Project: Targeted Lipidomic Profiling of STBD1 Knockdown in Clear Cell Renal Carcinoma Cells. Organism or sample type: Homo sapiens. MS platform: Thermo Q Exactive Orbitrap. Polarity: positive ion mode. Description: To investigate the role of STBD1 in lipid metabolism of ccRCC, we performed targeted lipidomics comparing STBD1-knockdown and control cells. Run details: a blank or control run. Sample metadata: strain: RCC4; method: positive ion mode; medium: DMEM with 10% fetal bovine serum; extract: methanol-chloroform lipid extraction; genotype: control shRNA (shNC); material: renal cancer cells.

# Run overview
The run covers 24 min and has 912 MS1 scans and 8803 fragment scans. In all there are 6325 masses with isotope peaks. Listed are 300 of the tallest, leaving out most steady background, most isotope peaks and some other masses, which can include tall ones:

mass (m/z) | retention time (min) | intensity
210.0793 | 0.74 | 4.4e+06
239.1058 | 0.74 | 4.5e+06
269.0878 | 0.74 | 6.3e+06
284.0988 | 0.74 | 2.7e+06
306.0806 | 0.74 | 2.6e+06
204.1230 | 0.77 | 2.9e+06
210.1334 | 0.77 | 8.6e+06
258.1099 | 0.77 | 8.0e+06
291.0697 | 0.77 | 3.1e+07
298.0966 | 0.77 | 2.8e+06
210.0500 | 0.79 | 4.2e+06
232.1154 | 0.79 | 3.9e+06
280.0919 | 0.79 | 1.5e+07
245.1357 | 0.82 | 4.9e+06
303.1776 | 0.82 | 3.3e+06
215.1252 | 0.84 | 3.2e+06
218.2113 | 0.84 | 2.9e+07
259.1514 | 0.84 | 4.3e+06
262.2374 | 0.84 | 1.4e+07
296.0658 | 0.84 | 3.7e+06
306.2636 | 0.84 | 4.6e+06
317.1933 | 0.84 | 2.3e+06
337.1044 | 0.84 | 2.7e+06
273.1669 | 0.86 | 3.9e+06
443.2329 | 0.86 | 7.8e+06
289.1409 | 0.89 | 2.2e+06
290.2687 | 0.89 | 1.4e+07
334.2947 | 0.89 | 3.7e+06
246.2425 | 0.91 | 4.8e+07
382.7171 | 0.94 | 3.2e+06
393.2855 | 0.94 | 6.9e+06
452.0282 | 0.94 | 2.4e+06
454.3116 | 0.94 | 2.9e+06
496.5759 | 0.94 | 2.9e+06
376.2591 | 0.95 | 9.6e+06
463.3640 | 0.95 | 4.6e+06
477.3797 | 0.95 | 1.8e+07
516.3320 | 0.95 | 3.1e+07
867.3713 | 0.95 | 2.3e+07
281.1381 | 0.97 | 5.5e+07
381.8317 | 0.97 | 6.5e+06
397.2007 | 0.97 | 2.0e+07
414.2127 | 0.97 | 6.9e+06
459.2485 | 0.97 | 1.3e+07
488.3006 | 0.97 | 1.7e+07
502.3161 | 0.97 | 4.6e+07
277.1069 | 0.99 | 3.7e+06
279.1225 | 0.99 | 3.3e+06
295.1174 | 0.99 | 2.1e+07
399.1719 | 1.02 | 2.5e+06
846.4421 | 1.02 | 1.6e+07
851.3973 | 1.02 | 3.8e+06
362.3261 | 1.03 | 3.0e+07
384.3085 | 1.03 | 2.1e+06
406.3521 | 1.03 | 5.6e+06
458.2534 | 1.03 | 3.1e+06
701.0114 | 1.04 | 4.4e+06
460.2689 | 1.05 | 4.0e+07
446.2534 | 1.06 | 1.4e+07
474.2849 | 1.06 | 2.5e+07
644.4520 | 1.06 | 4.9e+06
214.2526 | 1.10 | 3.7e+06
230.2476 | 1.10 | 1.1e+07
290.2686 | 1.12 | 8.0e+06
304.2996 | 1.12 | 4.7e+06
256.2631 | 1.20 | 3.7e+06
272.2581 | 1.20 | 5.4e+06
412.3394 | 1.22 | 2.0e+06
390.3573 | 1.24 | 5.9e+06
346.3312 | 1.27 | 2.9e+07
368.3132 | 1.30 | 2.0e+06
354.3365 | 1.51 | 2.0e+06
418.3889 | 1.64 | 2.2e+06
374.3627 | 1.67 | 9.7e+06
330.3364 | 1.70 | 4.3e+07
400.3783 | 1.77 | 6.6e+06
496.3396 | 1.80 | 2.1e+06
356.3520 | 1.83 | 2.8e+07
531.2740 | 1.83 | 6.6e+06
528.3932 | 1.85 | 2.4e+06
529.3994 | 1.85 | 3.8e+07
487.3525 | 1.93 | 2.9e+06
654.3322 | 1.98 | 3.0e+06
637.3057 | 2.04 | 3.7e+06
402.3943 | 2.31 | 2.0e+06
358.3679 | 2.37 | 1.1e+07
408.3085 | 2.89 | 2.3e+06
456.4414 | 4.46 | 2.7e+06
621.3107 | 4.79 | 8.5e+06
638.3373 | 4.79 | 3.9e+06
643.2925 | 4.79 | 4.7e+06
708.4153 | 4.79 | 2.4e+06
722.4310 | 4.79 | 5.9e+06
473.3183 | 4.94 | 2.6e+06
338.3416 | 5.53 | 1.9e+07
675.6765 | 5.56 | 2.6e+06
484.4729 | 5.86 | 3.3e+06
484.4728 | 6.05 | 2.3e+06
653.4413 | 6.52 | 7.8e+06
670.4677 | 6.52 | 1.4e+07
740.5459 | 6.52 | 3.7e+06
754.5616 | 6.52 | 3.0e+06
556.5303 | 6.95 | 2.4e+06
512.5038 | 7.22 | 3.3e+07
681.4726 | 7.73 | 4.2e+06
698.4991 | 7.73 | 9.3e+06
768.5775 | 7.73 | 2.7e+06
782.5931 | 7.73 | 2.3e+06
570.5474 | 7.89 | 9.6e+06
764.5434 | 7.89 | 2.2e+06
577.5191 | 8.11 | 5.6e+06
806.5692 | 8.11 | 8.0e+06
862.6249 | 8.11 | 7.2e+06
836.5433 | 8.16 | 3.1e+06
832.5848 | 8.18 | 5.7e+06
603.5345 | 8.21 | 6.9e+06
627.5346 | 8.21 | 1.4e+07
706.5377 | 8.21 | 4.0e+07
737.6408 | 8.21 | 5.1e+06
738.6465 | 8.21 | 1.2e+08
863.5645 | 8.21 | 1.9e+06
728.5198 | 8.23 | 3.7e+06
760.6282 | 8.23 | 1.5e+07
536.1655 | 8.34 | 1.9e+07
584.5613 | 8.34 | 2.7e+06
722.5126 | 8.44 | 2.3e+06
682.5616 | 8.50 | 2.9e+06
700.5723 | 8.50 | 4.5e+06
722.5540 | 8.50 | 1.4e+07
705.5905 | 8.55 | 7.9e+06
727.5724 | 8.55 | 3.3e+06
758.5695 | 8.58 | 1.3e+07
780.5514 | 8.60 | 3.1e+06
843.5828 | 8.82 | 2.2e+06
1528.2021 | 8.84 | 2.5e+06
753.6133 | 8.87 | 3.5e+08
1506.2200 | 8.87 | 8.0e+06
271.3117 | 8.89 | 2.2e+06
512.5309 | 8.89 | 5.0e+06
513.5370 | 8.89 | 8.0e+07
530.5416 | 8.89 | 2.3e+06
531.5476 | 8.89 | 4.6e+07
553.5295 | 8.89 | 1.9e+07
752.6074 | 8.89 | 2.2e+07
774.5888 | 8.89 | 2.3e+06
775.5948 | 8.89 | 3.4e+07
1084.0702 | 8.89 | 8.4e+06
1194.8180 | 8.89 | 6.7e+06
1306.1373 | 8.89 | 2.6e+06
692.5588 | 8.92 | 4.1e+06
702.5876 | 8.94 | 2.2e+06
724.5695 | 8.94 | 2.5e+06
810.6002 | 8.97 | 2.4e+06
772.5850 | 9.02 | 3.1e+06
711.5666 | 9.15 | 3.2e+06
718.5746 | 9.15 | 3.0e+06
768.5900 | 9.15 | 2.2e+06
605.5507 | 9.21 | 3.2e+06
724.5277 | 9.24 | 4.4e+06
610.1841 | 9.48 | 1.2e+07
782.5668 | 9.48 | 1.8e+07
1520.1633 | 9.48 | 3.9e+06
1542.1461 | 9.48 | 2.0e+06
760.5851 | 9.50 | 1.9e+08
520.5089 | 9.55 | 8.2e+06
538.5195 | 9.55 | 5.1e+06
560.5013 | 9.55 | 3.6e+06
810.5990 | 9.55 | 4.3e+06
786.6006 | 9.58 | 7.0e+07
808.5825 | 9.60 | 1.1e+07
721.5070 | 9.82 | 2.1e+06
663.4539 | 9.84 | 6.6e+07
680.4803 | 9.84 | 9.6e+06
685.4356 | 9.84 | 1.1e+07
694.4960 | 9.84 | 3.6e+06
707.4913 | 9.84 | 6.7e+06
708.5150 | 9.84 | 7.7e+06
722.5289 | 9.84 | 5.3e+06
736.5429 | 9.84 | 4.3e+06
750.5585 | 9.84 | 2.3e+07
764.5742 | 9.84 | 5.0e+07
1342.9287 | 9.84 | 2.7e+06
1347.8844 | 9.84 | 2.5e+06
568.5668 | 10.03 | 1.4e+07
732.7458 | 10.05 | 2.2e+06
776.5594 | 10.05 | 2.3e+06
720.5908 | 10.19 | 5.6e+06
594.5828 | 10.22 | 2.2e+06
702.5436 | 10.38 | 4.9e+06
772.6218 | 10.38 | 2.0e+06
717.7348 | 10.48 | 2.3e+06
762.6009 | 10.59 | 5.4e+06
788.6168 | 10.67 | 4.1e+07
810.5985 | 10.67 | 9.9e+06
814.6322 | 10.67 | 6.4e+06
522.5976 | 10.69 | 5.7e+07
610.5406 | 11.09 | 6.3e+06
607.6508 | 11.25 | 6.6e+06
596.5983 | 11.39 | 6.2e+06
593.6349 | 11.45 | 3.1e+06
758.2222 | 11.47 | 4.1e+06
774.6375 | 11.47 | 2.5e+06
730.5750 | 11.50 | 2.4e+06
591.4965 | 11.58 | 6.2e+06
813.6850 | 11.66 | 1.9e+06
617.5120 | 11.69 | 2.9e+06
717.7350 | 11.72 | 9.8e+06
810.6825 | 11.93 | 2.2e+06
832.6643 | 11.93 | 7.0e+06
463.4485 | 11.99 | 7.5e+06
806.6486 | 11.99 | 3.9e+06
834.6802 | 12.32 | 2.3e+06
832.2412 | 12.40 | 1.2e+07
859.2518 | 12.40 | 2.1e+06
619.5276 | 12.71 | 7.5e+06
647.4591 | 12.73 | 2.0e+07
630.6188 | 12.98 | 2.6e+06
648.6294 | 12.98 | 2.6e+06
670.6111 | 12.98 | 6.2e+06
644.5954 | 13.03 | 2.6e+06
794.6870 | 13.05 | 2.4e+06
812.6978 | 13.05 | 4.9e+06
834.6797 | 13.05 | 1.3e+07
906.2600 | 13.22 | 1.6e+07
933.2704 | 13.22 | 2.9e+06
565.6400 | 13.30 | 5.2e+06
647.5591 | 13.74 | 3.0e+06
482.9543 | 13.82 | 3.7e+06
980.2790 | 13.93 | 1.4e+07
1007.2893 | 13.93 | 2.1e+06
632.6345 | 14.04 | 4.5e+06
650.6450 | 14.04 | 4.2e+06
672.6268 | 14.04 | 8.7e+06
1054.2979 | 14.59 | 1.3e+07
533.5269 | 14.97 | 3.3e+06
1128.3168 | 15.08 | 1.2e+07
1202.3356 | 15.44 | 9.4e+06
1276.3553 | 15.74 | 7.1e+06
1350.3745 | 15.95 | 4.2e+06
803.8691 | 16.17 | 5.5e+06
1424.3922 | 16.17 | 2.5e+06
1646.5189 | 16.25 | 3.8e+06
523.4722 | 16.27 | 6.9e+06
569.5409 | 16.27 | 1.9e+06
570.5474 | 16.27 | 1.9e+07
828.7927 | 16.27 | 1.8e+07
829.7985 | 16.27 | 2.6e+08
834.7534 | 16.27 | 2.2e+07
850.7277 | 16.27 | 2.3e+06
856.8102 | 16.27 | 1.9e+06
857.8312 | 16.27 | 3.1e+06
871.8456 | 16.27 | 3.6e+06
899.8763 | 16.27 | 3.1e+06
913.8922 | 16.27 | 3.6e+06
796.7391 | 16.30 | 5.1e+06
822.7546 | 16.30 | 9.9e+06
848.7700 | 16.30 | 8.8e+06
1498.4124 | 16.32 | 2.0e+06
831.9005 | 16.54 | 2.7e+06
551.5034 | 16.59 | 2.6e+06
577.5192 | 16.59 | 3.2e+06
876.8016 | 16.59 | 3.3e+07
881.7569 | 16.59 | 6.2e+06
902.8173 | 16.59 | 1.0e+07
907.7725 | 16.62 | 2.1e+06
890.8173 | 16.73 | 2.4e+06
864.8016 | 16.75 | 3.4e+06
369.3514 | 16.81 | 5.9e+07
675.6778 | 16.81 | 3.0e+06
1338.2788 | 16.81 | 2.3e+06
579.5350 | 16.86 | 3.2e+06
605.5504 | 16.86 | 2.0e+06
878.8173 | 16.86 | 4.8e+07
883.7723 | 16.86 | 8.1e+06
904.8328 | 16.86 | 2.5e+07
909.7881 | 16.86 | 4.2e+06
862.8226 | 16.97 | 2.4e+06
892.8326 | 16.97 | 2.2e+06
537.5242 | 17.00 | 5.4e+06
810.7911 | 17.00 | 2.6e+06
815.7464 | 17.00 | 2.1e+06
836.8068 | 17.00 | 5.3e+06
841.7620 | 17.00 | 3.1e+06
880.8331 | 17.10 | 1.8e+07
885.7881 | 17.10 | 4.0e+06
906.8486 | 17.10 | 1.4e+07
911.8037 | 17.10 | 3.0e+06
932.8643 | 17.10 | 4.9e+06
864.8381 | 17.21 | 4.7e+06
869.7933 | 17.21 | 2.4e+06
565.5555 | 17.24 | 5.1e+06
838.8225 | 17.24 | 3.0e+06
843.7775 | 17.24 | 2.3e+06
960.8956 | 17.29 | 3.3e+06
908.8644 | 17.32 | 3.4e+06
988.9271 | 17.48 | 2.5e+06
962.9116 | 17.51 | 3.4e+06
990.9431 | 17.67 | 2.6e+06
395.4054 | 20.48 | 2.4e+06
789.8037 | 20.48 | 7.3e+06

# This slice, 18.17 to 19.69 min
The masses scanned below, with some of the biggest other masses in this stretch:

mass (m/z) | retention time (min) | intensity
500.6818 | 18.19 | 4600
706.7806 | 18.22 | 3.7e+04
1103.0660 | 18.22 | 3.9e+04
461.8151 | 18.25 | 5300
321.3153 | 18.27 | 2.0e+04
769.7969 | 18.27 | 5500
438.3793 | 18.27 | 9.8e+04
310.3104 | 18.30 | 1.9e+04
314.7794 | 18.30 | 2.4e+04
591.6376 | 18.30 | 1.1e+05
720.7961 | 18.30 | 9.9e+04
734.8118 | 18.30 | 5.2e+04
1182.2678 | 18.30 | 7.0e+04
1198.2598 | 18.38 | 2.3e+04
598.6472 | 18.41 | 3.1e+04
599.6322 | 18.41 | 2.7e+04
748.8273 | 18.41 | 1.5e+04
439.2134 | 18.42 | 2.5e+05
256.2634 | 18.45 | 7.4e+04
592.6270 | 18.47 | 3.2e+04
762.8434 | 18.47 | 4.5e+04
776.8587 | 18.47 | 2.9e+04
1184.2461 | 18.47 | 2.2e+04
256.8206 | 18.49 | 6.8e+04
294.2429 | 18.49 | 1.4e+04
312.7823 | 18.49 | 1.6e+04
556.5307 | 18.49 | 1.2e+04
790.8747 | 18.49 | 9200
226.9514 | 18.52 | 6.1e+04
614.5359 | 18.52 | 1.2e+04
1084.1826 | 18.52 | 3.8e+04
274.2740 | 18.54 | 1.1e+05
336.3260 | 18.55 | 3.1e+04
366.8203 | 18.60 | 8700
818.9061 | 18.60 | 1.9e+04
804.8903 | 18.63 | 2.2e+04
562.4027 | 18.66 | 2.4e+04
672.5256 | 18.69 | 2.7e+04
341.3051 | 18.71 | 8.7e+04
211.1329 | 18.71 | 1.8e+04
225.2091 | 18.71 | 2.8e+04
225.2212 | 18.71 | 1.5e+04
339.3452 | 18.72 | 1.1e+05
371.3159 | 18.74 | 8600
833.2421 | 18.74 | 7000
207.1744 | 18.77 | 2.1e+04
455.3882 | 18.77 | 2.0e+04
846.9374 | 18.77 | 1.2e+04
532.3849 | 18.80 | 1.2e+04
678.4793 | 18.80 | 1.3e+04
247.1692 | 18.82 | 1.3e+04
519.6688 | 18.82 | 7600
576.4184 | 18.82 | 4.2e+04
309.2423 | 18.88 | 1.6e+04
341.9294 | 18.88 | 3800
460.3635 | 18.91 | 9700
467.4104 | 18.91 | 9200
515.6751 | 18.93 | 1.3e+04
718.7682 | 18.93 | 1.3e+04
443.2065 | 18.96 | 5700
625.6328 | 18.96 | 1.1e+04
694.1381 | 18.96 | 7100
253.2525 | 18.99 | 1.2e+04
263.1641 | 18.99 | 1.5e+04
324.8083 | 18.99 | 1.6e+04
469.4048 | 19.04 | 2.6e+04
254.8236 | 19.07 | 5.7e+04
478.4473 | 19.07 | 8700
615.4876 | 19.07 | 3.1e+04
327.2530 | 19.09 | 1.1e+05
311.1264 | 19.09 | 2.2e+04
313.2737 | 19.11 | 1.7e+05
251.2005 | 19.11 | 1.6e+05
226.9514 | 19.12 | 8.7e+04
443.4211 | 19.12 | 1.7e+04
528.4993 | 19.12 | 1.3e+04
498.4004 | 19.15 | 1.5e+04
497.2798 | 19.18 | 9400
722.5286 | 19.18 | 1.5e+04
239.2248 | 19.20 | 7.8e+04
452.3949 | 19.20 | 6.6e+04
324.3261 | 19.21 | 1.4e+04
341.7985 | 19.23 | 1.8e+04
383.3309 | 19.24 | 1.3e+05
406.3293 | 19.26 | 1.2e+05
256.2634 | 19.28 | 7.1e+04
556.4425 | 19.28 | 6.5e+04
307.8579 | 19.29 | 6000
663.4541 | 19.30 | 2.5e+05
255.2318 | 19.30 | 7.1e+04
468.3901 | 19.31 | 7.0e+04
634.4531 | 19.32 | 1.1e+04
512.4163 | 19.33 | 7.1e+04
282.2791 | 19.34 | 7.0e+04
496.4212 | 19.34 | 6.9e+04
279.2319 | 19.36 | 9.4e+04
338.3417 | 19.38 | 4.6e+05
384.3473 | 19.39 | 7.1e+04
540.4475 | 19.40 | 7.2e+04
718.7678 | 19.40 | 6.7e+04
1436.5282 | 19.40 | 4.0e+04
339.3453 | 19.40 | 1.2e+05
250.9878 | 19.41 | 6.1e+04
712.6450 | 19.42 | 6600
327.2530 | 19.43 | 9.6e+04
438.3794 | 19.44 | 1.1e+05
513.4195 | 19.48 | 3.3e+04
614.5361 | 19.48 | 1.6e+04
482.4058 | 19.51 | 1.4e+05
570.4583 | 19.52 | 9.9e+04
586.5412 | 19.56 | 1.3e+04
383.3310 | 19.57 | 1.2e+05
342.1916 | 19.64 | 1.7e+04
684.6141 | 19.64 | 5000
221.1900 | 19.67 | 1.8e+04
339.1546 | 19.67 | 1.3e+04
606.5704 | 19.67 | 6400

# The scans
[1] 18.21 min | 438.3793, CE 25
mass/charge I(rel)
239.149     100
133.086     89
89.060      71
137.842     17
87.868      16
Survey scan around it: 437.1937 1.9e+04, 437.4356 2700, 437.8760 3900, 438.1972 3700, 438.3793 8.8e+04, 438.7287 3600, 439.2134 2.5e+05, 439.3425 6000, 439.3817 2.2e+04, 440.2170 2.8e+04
Ion C23H52NO6+, likely [M+NH4]+ of C23H48O6; structure open. Class: Organooxygen compounds.
Chance of each structure for C23H48O6 [M+NH4]+:
- 2-[2-[2-[2-(2-tridecoxyethoxy)ethoxy]ethoxy]ethoxy]ethanol, CCCCCCCCCCCCCOCCOCCOCCOCCOCCO: 0.23
- CCCCCCCCCC(CCC)OCCOCCOCCOCCOCCO: 0.04
- none of these: 0.73
Peak assignments:
- 239.149 = C10H23O6+ loss of C13H29N

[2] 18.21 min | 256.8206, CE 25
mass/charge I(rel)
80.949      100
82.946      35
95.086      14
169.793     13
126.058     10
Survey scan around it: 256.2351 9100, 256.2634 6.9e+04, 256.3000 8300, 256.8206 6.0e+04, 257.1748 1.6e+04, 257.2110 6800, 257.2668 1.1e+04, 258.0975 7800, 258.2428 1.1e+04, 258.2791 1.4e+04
Likely inorganic or metal-containing ion. This scan alone may not settle the call.

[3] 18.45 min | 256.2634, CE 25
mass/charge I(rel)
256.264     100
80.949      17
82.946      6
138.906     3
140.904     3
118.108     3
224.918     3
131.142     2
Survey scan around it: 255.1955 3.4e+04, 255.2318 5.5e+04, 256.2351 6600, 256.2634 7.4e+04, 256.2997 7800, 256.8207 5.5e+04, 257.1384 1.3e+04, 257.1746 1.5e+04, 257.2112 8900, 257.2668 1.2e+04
Composition C16H34NO+; not identified further. This ion alone may not settle the call.

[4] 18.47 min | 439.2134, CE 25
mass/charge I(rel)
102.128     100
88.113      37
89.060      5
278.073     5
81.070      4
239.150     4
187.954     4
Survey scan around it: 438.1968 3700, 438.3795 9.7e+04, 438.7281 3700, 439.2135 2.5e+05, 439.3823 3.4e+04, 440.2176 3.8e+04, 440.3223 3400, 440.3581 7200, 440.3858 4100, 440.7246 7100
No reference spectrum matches. No confident formula. Low-mass fragments fit 102.128 C6H16N+, 89.060 C4H9O2+, 88.113 C5H14N+.

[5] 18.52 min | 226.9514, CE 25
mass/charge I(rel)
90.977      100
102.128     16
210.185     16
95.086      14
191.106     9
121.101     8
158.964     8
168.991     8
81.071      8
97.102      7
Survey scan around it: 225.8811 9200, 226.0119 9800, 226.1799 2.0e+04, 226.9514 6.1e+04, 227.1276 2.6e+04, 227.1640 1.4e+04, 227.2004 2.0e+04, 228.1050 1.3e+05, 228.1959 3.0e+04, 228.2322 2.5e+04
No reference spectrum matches. No confident formula. The spectrum may be mixed.

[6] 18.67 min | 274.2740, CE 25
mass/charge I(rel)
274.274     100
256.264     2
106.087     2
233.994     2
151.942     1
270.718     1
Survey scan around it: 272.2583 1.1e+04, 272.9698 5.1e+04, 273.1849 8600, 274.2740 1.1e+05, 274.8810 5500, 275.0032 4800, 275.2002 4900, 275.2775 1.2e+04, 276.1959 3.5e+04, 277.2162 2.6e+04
Composition C16H36NO2+; not identified further.
Peak assignments:
- 274.274 = precursor
- 256.264 = C16H34NO+ loss of H2O
- 106.087 = C4H12NO2+ loss of C12H24

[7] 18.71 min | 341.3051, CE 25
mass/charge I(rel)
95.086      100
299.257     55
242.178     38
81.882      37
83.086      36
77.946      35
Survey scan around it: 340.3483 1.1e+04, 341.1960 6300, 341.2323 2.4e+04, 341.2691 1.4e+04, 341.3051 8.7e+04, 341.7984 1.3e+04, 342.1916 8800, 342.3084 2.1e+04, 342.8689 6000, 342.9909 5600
Tentative composition C21H41O3+.

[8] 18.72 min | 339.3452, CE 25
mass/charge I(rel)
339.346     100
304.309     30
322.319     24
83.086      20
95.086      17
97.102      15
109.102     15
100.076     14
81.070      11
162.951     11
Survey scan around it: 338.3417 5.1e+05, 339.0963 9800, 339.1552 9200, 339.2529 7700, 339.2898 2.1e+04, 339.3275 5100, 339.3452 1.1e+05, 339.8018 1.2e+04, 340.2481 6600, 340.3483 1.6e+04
Composition C22H44NO+; not identified further. Class: Fatty Acyls. What was isolated is the M+1 isotope of that ion.

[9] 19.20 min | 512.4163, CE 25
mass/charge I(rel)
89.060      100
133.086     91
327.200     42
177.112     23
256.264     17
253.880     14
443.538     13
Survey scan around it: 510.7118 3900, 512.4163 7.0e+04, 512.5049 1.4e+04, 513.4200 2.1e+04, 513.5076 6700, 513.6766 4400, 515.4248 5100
Ion C26H58NO8+, likely [M+NH4]+ of C26H54O8; structure open. Class: Organooxygen compounds.
Peak assignments:
- 256.264 = C16H34NO+
- 133.086 = C6H13O3+
- 89.060 = C4H9O2+

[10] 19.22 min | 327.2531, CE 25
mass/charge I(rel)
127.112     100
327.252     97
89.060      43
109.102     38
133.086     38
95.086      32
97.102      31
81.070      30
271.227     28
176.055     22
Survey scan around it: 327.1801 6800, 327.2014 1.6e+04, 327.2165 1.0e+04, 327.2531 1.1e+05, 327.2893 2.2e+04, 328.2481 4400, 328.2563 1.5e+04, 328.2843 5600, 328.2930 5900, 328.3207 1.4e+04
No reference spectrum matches. No confident formula. Low-mass fragments fit 127.112 C8H15O+, 109.102 C8H13+, 97.102 C7H13+, 95.086 C7H11+, 89.060 C4H9O2+, 81.070 C6H9+. Often a marker: 89.060 (polyethylene glycol unit); isomers are possible.

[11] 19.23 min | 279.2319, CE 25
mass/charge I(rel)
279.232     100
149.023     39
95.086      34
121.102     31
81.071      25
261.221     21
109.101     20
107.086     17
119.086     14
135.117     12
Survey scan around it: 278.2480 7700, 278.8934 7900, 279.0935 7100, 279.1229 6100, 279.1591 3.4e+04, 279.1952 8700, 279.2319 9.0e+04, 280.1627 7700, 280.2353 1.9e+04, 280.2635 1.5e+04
Composition C18H31O2+; not identified further. Class: Fatty Acyls.
Peak assignments:
- 279.232 = precursor
- 135.117 = C10H15+ loss of C8H16O2
- 121.102 = C9H13+ loss of C9H18O2
- 119.086 = C9H11+ loss of C9H20O2
- 109.101 = C8H13+ loss of C10H18O2
- 107.086 = C8H11+ loss of C10H20O2
- 95.086 = C7H11+ loss of C11H20O2
- 81.071 = C6H9+ loss of C12H22O2

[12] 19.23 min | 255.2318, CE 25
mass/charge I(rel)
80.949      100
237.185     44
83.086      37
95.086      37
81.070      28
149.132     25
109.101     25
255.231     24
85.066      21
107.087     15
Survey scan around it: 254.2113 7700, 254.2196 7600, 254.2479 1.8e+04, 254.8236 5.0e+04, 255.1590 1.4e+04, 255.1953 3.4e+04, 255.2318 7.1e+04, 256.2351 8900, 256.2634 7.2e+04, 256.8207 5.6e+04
Composition C16H31O2+; not identified further. The spectrum may be mixed.

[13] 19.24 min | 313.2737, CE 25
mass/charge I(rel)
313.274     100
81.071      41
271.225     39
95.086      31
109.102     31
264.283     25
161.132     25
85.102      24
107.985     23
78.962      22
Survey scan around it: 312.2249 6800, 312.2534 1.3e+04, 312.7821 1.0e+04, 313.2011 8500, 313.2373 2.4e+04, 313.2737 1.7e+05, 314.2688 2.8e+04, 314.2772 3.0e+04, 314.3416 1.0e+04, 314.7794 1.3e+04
Tentative composition C19H37O3+.
Chance of each structure for C19H36O3 [M+H]+:
- formyl octadecanoate, CCCCCCCCCCCCCCCCCC(=O)OC=O: 0.10
- Glycidyl Palmitate, CCCCCCCCCCCCCCCC(=O)OCC1CO1: 0.04
- Methyl 3-oxooctadecanoate, CCCCCCCCCCCCCCCC(=O)CC(=O)OC: 0.03
- none of these: 0.83
Peak assignments:
- 313.274 = precursor
- 161.132 = C12H17+
- 109.102 = C8H13+
- 95.086 = C7H11+
- 85.102 = C6H13+
- 81.071 = C6H9+

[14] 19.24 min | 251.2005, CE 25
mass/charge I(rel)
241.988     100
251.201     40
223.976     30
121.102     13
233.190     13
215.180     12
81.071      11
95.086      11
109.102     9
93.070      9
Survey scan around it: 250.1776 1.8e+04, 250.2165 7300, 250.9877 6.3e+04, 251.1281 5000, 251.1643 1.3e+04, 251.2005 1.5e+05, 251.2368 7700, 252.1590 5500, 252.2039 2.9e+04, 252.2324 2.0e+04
Composition C16H27O2+; not identified further.

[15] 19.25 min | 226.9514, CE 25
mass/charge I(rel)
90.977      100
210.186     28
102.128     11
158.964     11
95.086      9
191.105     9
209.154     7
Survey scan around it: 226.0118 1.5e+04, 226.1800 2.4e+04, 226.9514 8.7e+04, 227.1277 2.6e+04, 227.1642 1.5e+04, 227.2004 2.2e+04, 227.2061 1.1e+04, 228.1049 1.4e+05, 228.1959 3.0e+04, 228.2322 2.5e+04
Likely salt cluster ion.

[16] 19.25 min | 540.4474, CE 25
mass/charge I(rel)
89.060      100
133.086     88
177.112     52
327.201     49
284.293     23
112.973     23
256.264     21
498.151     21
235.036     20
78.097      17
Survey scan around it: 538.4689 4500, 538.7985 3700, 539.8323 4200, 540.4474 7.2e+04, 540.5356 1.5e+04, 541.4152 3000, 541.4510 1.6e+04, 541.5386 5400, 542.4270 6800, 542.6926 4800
Tentative composition C28H62NO8+. The call may need more than this one scan.
Chance of each structure for C28H58O8 [M+NH4]+:
- CCCCCCCCCCCCCCOCCOCCOCCOCCOCCOCCOCCO: 0.28
- CCCCCCCCCCCCC(C)OCCOCCOCCOCCOCCOCCOCCO (in silico): 0.06
- none of these: 0.66

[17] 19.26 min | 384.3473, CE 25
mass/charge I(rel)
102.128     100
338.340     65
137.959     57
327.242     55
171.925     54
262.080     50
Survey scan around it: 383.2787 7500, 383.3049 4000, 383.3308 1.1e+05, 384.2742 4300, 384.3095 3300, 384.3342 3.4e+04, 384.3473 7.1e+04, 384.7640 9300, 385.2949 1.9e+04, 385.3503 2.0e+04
Composition C23H46NO3+; not identified further.

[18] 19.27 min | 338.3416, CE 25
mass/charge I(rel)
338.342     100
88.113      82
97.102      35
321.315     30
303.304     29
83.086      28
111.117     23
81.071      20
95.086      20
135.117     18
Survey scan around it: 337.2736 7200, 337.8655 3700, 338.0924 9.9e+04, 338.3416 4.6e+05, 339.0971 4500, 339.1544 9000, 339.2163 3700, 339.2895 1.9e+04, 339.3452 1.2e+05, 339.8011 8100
Ion C22H44NO+, likely [M+H]+ of C22H43NO; structure open.
Peak assignments:
- 338.342 = precursor
- 135.117 = C10H15+
- 111.117 = C8H15+
- 97.102 = C7H13+
- 95.086 = C7H11+
- 88.113 = C5H14N+
- 83.086 = C6H11+
- 81.071 = C6H9+

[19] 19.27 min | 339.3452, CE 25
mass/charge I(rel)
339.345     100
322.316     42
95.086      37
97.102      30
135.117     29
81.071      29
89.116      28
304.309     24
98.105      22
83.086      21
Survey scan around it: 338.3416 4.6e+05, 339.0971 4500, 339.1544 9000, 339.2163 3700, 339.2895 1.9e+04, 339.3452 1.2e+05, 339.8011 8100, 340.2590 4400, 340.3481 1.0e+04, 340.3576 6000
Composition C22H44NO+; not identified further. What was isolated is the M+1 isotope of that ion.

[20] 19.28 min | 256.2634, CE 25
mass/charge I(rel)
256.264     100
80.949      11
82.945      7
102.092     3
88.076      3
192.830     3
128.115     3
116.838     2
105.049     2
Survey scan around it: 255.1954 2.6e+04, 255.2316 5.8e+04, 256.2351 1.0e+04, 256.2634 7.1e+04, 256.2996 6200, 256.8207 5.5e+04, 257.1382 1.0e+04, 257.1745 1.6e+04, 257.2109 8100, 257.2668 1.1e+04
Tentative composition C16H34NO+. This scan alone may not settle the call.

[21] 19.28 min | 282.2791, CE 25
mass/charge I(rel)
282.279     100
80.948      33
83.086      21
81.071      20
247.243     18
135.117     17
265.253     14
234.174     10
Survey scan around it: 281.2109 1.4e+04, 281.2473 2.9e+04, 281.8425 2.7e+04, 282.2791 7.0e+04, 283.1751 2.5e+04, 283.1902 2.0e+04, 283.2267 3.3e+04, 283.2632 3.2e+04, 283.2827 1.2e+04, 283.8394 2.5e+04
Composition C18H36NO+; not identified further. Possibly formed in the source.
Peak assignments:
- 282.279 = precursor
- 265.253 = C18H33O+ loss of NH3
- 247.243 = C18H31+ loss of H2O + NH3
- 135.117 = C10H15+
- 83.086 = C6H11+ loss of C12H25NO
- 81.071 = C6H9+

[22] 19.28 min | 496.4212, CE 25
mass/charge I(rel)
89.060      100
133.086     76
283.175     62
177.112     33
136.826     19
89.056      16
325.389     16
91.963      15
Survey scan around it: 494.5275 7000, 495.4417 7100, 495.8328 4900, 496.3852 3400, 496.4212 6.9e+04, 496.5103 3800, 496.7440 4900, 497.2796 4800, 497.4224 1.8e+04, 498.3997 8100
Ion C26H58NO7+, likely [M+NH4]+ of C26H54O7; structure open.

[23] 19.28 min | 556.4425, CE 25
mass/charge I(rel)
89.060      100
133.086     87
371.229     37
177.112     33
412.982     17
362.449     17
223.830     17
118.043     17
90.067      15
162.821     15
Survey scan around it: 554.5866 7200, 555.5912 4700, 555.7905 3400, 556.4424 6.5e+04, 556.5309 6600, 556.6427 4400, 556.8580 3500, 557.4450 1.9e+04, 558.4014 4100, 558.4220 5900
Likely Octaethylene glycol monododecyl ether, CCCCCCCCCCCCOCCOCCOCCOCCOCCOCCOCCOCCO or a close isomer (C28H58O9, [M+NH4]+). Class: Organooxygen compounds.
Peak assignments:
- 371.229 = C16H35O9+ loss of C12H27N
- 177.112 = C8H17O4+
- 133.086 = C6H13O3+
- 89.060 = C4H9O2+

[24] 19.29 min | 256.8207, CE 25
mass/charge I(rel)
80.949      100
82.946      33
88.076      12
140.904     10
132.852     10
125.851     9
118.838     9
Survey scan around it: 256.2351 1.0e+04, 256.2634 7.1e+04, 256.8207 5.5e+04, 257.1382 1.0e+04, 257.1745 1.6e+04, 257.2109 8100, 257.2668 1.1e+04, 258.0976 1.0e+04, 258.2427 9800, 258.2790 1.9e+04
Likely inorganic or metal-containing ion. This scan alone may not settle the call.

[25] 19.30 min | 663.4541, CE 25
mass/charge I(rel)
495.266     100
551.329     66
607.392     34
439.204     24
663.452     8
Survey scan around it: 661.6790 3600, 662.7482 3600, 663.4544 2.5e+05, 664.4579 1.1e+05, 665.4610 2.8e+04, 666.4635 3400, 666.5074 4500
[M+H]+ of C42H63O4P, probably Tris(2,4-di-tert-butylphenyl)phosphate, CC(C)(C)c1ccc(OP(=O)(Oc2ccc(C(C)(C)C)cc2C(C)(C)C)Oc2ccc(C(C)(C)C)cc2C(C)(C)C)c(C(C)(C)C)c1.

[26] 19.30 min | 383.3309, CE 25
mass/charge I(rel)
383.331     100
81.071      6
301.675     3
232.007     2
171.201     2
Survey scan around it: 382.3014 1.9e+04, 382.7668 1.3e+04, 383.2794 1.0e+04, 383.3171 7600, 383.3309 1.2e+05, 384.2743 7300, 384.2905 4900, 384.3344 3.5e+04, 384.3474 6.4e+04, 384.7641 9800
Tentative composition C27H43O+.

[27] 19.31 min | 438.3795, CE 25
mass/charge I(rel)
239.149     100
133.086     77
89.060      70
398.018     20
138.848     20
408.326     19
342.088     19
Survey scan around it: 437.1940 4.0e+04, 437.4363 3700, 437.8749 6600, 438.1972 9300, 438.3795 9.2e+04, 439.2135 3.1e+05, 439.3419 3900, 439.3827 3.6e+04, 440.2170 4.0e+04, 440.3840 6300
Ion C23H52NO6+, likely [M+NH4]+ of C23H48O6; structure open. Class: Organooxygen compounds.
Chance of each structure for C23H48O6 [M+NH4]+:
- 2-[2-[2-[2-(2-tridecoxyethoxy)ethoxy]ethoxy]ethoxy]ethanol, CCCCCCCCCCCCCOCCOCCOCCOCCOCCO: 0.15
- CCCCCCCCCCCC(C)OCCOCCOCCOCCOCCO (in silico): 0.05
- none of these: 0.80
Peak assignments:
- 239.149 = C10H23O6+ loss of C13H29N

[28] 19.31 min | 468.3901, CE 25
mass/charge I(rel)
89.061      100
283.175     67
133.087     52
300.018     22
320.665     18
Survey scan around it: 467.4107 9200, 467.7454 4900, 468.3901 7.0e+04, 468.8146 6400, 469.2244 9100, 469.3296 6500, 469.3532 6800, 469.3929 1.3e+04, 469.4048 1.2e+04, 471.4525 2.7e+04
Tentative composition C24H54NO7+.
Chance of each structure for C24H50O7 [M+NH4]+:
- Hexaethylene glycol monododecyl ether, CCCCCCCCCCCCOCCOCCOCCOCCOCCOCCO: 0.35
- none of these: 0.65

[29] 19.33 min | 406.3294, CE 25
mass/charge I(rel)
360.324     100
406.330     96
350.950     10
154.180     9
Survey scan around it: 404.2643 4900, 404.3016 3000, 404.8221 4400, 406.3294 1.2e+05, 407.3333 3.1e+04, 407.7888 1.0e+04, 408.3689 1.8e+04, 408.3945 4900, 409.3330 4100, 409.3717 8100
Composition C23H45NNaO3+; not identified further.

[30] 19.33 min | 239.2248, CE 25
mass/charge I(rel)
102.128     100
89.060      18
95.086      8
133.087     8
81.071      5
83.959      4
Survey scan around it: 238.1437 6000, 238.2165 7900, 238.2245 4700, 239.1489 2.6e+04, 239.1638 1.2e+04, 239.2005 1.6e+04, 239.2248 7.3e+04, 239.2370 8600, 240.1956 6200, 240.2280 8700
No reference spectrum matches. No confident formula. Low-mass fragments fit 102.128 C6H16N+. The spectrum may be mixed.

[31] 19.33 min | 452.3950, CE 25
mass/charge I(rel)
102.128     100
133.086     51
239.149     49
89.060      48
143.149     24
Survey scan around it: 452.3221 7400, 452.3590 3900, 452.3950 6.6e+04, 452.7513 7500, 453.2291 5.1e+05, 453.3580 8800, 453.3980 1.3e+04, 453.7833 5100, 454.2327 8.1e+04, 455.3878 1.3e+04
Tentative composition C24H54NO6+.

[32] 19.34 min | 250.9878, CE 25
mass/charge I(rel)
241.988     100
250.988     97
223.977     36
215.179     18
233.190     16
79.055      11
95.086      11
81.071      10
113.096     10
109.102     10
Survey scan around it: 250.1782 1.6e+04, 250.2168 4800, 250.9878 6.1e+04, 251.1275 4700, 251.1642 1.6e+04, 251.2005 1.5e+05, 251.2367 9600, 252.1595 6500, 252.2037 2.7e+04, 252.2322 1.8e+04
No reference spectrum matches. No confident formula. Neutral losses: HCN to 223.977. The spectrum may be mixed.

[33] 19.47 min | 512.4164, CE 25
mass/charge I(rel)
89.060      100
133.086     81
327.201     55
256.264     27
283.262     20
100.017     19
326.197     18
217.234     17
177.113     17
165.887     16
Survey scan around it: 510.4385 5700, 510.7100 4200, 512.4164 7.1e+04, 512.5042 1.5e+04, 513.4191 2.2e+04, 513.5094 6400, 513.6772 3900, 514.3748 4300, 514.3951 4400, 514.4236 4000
Ion C26H58NO8+, likely [M+NH4]+ of C26H54O8; structure open.
Peak assignments:
- 177.113 = C8H17O4+
- 133.086 = C6H13O3+
- 89.060 = C4H9O2+

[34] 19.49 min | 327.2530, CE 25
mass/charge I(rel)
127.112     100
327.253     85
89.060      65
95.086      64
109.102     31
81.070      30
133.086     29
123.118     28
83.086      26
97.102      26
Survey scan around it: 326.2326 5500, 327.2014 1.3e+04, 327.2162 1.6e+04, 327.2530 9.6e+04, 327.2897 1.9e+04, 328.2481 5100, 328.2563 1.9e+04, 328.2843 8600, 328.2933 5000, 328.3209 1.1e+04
Composition C19H35O4+; not identified further.
Peak assignments:
- 327.253 = precursor
- 127.112 = C8H15O+
- 123.118 = C9H15+
- 109.102 = C8H13+
- 97.102 = C7H13+
- 95.086 = C7H11+
- 83.086 = C6H11+
- 81.070 = C6H9+

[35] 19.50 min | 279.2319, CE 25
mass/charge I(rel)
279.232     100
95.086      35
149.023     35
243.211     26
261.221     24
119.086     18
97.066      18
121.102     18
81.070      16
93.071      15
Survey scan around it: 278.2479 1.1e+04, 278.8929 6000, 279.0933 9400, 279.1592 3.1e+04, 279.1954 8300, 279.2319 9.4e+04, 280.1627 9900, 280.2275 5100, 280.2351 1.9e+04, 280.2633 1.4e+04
Composition C18H31O2+; not identified further. Class: Fatty Acyls.
Peak assignments:
- 279.232 = precursor
- 243.211 = C18H27+ loss of 2 H2O
- 121.102 = C9H13+ loss of C9H18O2
- 119.086 = C9H11+ loss of C9H20O2
- 97.066 = C6H9O+ loss of C12H22O
- 95.086 = C7H11+ loss of C11H20O2
- 93.071 = C7H9+ loss of C11H22O2
- 81.070 = C6H9+ loss of C12H22O2

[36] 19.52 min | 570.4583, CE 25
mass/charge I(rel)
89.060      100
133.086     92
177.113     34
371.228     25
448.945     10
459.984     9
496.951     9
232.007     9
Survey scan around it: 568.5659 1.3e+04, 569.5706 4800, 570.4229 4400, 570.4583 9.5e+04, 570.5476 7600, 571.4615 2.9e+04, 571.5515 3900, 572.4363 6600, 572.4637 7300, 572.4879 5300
Ion C29H64NO9+, likely [M+NH4]+ of C29H60O9; structure open. Class: Organooxygen compounds.
Chance of each structure for C29H60O9 [M+NH4]+:
- CCCCCCCCCCCC(C)OCCOCCOCCOCCOCCOCCOCCOCCO: 0.26
- CCCCCCCCCCCCCOCCOCCOCCOCCOCCOCCOCCOCCO: 0.14
- CCCCCCCCCCC(CC)OCCOCCOCCOCCOCCOCCOCCOCCO (in silico): 0.04
- CCCCCCC(CCCCCC)OCCOCCOCCOCCOCCOCCOCCOCCO (in silico): 0.03
- none of these: 0.53
Peak assignments:
- 177.113 = C8H17O4+
- 133.086 = C6H13O3+
- 89.060 = C4H9O2+

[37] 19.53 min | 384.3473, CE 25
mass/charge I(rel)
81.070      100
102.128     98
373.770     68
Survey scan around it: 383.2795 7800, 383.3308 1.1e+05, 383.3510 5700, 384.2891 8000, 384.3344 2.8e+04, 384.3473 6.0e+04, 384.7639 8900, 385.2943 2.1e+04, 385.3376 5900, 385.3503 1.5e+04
Composition C23H46NO3+; not identified further.
Peak assignments:
- 102.128 = C6H16N+
- 81.070 = C6H9+

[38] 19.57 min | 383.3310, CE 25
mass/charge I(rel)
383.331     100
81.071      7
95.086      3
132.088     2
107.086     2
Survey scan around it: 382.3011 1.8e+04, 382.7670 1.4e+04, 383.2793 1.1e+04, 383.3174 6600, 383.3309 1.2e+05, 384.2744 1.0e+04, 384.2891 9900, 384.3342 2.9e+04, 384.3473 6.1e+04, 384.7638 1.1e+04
Composition C27H43O+; not identified further. Class: Steroids and steroid derivatives.
Chance of each structure:
- 3,5-cholestadien-7-one, CC(C)CCCC(C)C1CCC2C3C(=O)C=C4C=CCCC4(C)C3CCC12C as [M+H]+: 0.35
- CC(C)CCCC(C)C1CCC2C3C(C=O)=C4C=CCCC4(C)C3CCC12C as [M+H]+: 0.18
- CC(C)CCCC(C)C1CCC2C3C(O)C4OC45CC(O)CCC5(C)C3CCC12C as [M+H-2H2O]+: 0.06
- CC(C)CCCC(C)C1CCC2C3CC=C4C(=O)C=CCC4(C)C3CCC12C as [M+H]+: 0.05
- CC(C)CCCC(C)C1CCC2C3=CC=C4CC(=O)CCC4(C)C3CCC21C as [M+H]+: 0.03
- none of these: 0.33
Peak assignments:
- 383.331 = precursor
- 107.086 = C8H11+
- 95.086 = C7H11+
- 81.071 = C6H9+

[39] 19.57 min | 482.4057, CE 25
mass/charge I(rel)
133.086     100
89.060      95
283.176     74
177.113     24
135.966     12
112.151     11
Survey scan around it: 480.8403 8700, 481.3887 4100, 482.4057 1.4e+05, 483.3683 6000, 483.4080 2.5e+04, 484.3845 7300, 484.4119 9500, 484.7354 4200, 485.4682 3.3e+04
Ion C25H56NO7+, likely [M+NH4]+ of C25H52O7; structure open. Class: Organooxygen compounds.
Chance of each structure for C25H52O7 [M+NH4]+:
- CCCCCCCCCCCCCOCCOCCOCCOCCOCCOCCO: 0.28
- CCCCCCCCCCCC(C)OCCOCCOCCOCCOCCOCCO (in silico): 0.06
- none of these: 0.66
Peak assignments:
- 283.176 = C12H27O7+ loss of C13H29N

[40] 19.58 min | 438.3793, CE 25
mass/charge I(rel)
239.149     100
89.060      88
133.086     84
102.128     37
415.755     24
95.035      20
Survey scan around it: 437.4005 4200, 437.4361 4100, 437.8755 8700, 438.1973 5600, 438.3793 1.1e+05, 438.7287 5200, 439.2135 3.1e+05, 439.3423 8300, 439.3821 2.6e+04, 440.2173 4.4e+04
Composition C23H52NO6+; not identified further.
Peak assignments:
- 239.149 = C10H23O6+ loss of C13H29N
- 95.035 = C2H7O4+

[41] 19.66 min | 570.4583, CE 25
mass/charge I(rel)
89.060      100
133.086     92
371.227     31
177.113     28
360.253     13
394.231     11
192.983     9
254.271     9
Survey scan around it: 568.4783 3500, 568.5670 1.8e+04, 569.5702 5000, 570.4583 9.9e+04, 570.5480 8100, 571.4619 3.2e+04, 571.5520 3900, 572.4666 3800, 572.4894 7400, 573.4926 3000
Ion C29H64NO9+, likely [M+NH4]+ of C29H60O9; structure open. Class: Organooxygen compounds.
Chance of each structure for C29H60O9 [M+NH4]+:
- CCCCCCCCCCCC(C)OCCOCCOCCOCCOCCOCCOCCOCCO: 0.26
- CCCCCCCCCCCCCOCCOCCOCCOCCOCCOCCOCCOCCO: 0.14
- CCCCCCCCCCC(CC)OCCOCCOCCOCCOCCOCCOCCOCCO (in silico): 0.04
- CCCCCCC(CCCCCC)OCCOCCOCCOCCOCCOCCOCCOCCO (in silico): 0.03
- none of these: 0.53
Peak assignments:
- 177.113 = C8H17O4+
- 133.086 = C6H13O3+
- 89.060 = C4H9O2+

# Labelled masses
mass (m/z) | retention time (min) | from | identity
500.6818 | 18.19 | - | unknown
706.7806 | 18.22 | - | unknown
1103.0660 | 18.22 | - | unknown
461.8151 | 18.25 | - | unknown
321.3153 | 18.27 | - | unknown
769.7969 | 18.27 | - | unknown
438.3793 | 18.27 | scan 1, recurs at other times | probably C23H48O6 [M+NH4]+ (perhaps background, or a peak's tail)
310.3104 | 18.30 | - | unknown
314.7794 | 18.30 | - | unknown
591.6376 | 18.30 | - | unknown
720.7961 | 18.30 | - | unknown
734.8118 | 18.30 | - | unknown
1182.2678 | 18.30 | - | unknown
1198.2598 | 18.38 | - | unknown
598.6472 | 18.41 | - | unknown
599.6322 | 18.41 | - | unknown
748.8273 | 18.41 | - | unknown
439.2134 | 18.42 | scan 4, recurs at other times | unknown (perhaps background, or a peak's tail)
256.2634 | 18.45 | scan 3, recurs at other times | probably C16H34NO+ (perhaps background, or a peak's tail)
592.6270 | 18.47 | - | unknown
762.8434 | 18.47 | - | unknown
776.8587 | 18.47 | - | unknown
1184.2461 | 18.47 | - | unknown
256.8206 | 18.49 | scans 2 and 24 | probably an inorganic or metal-containing ion
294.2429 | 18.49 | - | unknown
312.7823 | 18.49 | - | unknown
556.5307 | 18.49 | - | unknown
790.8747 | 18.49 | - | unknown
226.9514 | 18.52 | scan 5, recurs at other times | unknown (perhaps background, or a peak's tail)
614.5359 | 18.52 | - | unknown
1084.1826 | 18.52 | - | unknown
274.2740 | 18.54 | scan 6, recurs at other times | C16H36NO2+ (perhaps background, or a peak's tail)
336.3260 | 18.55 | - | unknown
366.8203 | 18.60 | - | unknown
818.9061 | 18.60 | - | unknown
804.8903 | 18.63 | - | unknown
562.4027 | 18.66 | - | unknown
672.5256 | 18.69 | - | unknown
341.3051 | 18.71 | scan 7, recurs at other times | tentatively C21H41O3+ (perhaps background, or a peak's tail)
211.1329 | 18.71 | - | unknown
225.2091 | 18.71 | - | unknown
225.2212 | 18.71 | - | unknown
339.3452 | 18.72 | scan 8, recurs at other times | perhaps an isotope peak of C22H44NO+ (perhaps background, or a peak's tail)
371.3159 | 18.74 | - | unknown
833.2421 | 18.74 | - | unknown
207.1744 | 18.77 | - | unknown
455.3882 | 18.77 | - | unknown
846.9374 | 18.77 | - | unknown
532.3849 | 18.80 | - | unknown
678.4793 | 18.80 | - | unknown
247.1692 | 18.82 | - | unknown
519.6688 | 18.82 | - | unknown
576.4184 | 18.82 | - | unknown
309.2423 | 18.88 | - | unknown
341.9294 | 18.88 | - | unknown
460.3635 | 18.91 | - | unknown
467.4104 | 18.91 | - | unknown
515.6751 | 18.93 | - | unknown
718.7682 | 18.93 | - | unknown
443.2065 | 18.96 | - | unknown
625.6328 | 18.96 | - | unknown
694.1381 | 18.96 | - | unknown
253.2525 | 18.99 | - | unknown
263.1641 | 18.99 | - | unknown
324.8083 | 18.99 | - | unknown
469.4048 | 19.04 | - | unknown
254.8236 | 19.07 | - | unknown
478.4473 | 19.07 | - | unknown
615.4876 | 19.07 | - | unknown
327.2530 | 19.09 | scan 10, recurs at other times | unknown (perhaps background, or a peak's tail)
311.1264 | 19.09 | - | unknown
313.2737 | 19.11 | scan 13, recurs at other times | tentatively C19H37O3+ (perhaps background, or a peak's tail)
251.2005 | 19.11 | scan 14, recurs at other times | probably C16H27O2+ (perhaps background, or a peak's tail)
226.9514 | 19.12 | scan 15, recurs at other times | probably a salt cluster ion (perhaps background, or a peak's tail)
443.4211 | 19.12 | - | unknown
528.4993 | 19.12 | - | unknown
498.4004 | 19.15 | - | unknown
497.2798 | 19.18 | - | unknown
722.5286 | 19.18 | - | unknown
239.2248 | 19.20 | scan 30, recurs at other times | unknown (perhaps background, or a peak's tail)
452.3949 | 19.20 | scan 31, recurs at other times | tentatively C24H54NO6+ (perhaps background, or a peak's tail)
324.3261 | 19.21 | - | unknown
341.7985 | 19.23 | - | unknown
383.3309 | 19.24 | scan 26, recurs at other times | tentatively C27H43O+ (perhaps background, or a peak's tail)
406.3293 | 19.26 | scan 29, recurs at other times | probably C23H45NNaO3+ (perhaps background, or a peak's tail)
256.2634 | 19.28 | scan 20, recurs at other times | tentatively C16H34NO+ (perhaps background, or a peak's tail)
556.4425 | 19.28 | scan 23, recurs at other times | likely Octaethylene glycol monododecyl ether or an isomer, C28H58O9 [M+NH4]+, usually a lab contaminant (perhaps background, or a peak's tail)
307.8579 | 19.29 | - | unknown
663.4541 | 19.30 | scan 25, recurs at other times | likely Tris(2,4-di-tert-butylphenyl)phosphate, C42H63O4P [M+H]+, usually a lab contaminant (perhaps background, or a peak's tail)
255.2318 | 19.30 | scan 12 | probably C16H31O2+ (the spectrum may be mixed)
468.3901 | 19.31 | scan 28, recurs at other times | tentatively C24H54NO7+ (perhaps background, or a peak's tail)
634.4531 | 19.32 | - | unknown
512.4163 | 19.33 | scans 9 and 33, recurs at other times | probably C26H54O8 [M+NH4]+ (perhaps background, or a peak's tail)
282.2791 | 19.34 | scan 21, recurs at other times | C18H36NO+ (perhaps background, or a peak's tail)
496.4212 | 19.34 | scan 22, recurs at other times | probably C26H54O7 [M+NH4]+ (perhaps background, or a peak's tail)
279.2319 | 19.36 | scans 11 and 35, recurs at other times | C18H31O2+ (perhaps background, or a peak's tail)
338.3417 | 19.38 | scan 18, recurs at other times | probably C22H43NO [M+H]+ (perhaps background, or a peak's tail)
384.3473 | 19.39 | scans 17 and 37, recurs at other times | probably C23H46NO3+ (perhaps background, or a peak's tail)
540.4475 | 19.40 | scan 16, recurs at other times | tentatively C28H62NO8+ (perhaps background, or a peak's tail)
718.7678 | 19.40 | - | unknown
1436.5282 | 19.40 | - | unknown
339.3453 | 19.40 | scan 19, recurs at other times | perhaps an isotope peak of C22H44NO+ (perhaps background, or a peak's tail)
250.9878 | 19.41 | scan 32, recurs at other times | unknown (perhaps background, or a peak's tail)
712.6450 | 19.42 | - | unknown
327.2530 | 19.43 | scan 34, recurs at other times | C19H35O4+ (perhaps background, or a peak's tail)
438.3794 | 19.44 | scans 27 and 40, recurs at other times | probably C23H48O6 [M+NH4]+ (perhaps background, or a peak's tail)
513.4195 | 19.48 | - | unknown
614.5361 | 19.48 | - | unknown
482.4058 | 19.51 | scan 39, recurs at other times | probably C25H52O7 [M+NH4]+ (perhaps background, or a peak's tail)
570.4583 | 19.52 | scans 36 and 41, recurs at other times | probably C29H60O9 [M+NH4]+ (perhaps background, or a peak's tail)
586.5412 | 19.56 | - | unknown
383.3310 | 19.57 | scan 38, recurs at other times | C27H43O+ (perhaps background, or a peak's tail)
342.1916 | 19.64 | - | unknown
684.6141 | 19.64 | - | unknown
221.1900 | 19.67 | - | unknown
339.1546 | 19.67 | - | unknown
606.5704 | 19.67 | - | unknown